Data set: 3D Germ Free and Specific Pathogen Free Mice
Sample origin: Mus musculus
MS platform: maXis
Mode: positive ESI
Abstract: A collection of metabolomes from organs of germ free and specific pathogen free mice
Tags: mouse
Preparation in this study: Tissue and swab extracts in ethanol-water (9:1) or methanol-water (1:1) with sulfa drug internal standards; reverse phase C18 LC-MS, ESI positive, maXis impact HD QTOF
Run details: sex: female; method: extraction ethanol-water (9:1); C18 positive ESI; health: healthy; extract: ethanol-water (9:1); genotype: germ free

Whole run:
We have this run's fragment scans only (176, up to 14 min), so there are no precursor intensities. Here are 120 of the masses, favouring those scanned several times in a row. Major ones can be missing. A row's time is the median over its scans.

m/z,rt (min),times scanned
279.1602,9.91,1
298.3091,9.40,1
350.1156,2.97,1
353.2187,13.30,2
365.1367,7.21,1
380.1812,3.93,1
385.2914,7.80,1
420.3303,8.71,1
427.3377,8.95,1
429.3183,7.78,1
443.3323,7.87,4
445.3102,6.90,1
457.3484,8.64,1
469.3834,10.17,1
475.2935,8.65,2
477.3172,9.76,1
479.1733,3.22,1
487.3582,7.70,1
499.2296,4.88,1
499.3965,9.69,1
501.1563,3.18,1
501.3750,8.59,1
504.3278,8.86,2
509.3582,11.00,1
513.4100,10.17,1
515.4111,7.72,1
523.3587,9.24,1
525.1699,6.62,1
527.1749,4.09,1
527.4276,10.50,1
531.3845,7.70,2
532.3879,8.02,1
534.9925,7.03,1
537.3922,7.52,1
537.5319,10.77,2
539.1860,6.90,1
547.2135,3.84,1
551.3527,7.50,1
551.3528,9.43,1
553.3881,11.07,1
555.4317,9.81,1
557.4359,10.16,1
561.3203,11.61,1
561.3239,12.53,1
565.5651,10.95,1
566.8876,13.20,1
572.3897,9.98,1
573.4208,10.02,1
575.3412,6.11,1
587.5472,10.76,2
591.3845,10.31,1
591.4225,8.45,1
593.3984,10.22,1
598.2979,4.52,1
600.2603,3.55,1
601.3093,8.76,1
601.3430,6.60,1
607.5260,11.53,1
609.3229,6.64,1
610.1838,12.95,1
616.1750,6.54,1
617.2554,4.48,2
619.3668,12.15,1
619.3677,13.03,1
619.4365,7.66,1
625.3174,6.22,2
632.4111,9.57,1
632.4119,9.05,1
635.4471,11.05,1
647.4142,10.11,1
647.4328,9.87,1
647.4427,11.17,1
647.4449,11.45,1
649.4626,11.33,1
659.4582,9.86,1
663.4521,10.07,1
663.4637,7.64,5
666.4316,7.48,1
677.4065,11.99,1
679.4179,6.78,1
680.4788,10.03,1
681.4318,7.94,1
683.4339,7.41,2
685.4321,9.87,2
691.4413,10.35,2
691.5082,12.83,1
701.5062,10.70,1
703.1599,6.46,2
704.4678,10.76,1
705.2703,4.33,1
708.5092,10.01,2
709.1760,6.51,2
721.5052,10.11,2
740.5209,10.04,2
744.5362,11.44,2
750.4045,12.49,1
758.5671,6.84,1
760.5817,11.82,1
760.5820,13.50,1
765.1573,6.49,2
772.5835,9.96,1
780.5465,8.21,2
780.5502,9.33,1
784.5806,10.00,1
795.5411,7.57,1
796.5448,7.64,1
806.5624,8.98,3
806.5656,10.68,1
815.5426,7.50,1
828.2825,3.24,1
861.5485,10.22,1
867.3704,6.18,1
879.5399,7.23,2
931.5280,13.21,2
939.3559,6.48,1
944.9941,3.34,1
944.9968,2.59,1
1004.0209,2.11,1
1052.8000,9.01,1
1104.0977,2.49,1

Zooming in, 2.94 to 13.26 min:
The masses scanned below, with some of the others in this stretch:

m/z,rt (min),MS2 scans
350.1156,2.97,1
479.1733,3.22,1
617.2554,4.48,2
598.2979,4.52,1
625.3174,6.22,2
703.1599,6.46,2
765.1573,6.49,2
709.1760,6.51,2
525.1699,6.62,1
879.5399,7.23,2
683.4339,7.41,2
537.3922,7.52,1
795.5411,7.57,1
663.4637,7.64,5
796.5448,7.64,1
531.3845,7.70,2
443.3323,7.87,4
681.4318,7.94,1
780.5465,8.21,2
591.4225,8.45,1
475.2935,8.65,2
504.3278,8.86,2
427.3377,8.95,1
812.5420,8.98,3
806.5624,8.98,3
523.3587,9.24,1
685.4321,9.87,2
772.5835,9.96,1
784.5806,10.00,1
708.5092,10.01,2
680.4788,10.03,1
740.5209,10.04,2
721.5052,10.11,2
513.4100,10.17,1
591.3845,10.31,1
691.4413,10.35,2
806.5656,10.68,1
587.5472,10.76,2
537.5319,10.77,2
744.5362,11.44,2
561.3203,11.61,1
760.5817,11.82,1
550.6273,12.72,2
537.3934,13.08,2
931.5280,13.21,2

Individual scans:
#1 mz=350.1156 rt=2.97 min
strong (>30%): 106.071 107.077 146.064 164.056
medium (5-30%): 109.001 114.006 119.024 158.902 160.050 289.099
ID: The ion is C16H20N3O4S+. This scan alone may not settle the call.

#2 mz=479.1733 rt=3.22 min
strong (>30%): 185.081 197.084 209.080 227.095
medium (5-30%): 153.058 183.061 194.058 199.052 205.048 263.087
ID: [M+H]+ of C20H30O13; a weak lead is COc1cc(OC2OC(COC3OCC(O)C(O)C3O)C(O)C(O)C2O)cc(OC)c1OC or something close to it. Some main peaks are unassigned, so the spectrum may be mixed.

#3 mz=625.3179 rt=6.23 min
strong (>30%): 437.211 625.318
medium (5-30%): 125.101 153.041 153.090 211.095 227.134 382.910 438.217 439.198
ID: The ion is C30H50NaO12+. Another ion of the same compound would help confirm this.

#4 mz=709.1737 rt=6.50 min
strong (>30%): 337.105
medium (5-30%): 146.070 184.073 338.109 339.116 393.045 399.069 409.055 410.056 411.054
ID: Tentative formulas, best first: C30H33N2O18+ 0.08. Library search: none.

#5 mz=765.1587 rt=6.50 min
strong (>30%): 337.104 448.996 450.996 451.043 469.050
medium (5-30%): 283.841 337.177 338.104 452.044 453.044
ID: Best ion formula, uncertain: C37H37N2O10S3+. (p = 0.62).
Possible structures for C37H36N2O10S3 [M+H]+ (probability):
  Fast green FCF, CCN(Cc1cccc(S(=O)(=O)O)c1)c1ccc(C(=C2C=CC(=[N+](CC)Cc3cccc(S(=O)(=O)O)c3)C=C2)c2ccc(O)cc2S(=O)(=O)[O-])cc1: 17%
  not listed: 83%

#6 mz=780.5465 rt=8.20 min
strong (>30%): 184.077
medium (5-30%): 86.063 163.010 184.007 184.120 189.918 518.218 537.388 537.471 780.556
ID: The ion is C42H80NNaO8P+. Another ion of the same compound would help confirm this.

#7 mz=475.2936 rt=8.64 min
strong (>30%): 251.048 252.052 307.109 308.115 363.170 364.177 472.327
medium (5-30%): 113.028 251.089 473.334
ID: Best ion formula, uncertain: C28H44O4P+. This scan alone may not settle the call.

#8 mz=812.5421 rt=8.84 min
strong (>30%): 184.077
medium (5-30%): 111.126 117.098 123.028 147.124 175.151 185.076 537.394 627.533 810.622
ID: Probably PS 38:4, C44H78NO10P, as [M+H]+. (p = 0.75).
Peak assignments:
  627.533 C41H71O4+
  184.077 C12H10NO+
  123.028 C3H7O5+

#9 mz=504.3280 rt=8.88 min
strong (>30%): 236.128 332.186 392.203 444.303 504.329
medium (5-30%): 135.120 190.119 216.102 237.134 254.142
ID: The ion is C27H47NNaO6+. This scan alone may not settle the call.

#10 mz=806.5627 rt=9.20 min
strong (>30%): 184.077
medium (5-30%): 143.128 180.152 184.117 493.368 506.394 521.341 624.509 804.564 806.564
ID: Best ion formula, uncertain: C46H81NO8P+. This scan alone may not settle the call.

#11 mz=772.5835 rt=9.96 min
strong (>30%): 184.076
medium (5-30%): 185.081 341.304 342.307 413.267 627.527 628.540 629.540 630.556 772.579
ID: Best ion formula, uncertain: C43H83NO8P+.
Peak assignments:
  772.579 C43H83NO8P+ precursor
  630.556 C37H77NO4P+
  628.540 C37H75NO4P+
  341.304 C21H41O3+
  184.076 C12H10NO+

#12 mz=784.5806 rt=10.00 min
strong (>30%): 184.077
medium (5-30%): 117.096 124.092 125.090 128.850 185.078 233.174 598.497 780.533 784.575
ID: Best ion formula, uncertain: C44H83NO8P+.

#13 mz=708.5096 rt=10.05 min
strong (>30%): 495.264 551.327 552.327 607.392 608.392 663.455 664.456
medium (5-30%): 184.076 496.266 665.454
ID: Best ion formula, uncertain: C49H67NNaO+. This scan alone may not settle the call. (p = 0.77).
Peak assignments:
  665.454 C46H60NNaO+•
  663.455 C47H60NaO+ (loss of C2H7N)
  607.392 C43H52NaO+
  552.327 C38H43NNaO+
  551.327 C39H44NaO+
  495.264 C35H36NaO+
  184.076 C12H10NO+

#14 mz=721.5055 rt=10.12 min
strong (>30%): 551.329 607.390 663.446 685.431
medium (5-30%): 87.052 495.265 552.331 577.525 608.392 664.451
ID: Best ion formula, uncertain: C44H70N2O4P+. Another ion of the same compound would help confirm this.

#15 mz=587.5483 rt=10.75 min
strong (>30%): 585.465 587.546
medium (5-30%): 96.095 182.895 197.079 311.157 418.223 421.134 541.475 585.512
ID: Best ion formula, uncertain: C36H72N2NaO2+. Another ion of the same compound would help confirm this. Some main peaks are unassigned, so the spectrum may be mixed.

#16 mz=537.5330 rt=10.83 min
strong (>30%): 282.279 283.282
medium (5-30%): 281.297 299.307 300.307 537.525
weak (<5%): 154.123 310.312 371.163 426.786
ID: Likely formula C34H68N2O2 ([M+H]+, ion C34H69N2O2+). This scan alone may not settle the call. (p = 0.76).
Possible structures for C34H68N2O2 [M+H]+ (probability):
  N-[2-(hexadecanoylamino)ethyl]hexadecanamide, CCCCCCCCCCCCCCCC(=O)NCCNC(=O)CCCCCCCCCCCCCCC: 31%
  2-hexyl-N-[2-(2-hexyldecanoylamino)ethyl]decanamide, CCCCCCCCC(CCCCCC)C(=O)NCCNC(=O)C(CCCCCC)CCCCCCCC: 4%
  not listed: 65%
Peak assignments:
  310.312 C20H40NO+
  299.307 C18H39N2O+
  282.279 C18H36NO+
  281.297 C18H37N2+
  154.123 C9H16NO+

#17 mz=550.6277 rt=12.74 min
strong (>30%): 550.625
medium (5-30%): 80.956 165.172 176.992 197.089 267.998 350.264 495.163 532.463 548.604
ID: Best ion formula, uncertain: C38H80N+. This scan alone may not settle the call. Some main peaks are unassigned, so the spectrum may be mixed.

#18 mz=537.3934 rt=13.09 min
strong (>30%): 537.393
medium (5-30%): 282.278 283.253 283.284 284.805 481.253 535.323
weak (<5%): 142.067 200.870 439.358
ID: Best ion formula, uncertain: C35H53O4+.

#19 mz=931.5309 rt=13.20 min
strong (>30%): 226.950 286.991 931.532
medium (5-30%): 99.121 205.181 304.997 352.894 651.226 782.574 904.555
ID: Best ion formula, uncertain: C49H81NaO13P+. This scan alone may not settle the call.

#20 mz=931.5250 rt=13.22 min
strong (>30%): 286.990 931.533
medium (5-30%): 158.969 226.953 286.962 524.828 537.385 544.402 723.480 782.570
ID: Best ion formula, uncertain: C49H81NaO13P+. This scan alone may not settle the call.

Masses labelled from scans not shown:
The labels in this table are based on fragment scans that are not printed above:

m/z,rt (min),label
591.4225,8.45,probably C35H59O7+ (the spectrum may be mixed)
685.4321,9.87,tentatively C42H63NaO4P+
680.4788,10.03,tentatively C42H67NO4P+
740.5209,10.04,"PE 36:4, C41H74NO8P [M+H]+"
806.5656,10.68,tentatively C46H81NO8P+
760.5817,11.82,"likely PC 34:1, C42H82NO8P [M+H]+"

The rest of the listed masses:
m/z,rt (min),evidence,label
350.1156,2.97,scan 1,probably C16H20N3O4S+
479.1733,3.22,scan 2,"tentatively COc1cc(OC2OC(COC3OCC(O)C(O)C3O)C(O)C(O)C2O)cc(OC)c1OC or an isomer, C20H30O13 [M+H]+ (the spectrum may be mixed)"
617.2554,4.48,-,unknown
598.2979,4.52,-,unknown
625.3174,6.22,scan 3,probably C30H50NaO12+
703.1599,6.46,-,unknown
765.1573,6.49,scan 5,tentatively C37H37N2O10S3+
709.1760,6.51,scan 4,unknown
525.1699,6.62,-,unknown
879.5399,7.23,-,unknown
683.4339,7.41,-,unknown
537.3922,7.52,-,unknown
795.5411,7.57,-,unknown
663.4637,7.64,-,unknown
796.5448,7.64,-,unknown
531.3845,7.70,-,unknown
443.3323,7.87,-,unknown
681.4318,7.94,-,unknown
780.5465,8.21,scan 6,probably C42H80NNaO8P+
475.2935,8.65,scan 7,tentatively C28H44O4P+
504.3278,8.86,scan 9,probably C27H47NNaO6+
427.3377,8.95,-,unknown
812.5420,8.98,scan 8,"likely PS 38:4, C44H78NO10P [M+H]+"
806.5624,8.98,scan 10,tentatively C46H81NO8P+
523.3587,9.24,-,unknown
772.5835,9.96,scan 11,tentatively C43H83NO8P+
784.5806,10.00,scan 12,tentatively C44H83NO8P+
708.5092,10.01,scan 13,tentatively C49H67NNaO+
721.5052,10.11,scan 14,tentatively C44H70N2O4P+
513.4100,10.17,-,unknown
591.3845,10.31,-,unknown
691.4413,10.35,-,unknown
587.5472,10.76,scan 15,tentatively C36H72N2NaO2+ (the spectrum may be mixed)
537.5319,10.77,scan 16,probably C34H68N2O2 [M+H]+
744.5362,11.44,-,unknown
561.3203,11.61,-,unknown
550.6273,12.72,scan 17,tentatively C38H80N+ (the spectrum may be mixed)
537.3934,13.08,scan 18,tentatively C35H53O4+
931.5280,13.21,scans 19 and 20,tentatively C49H81NaO13P+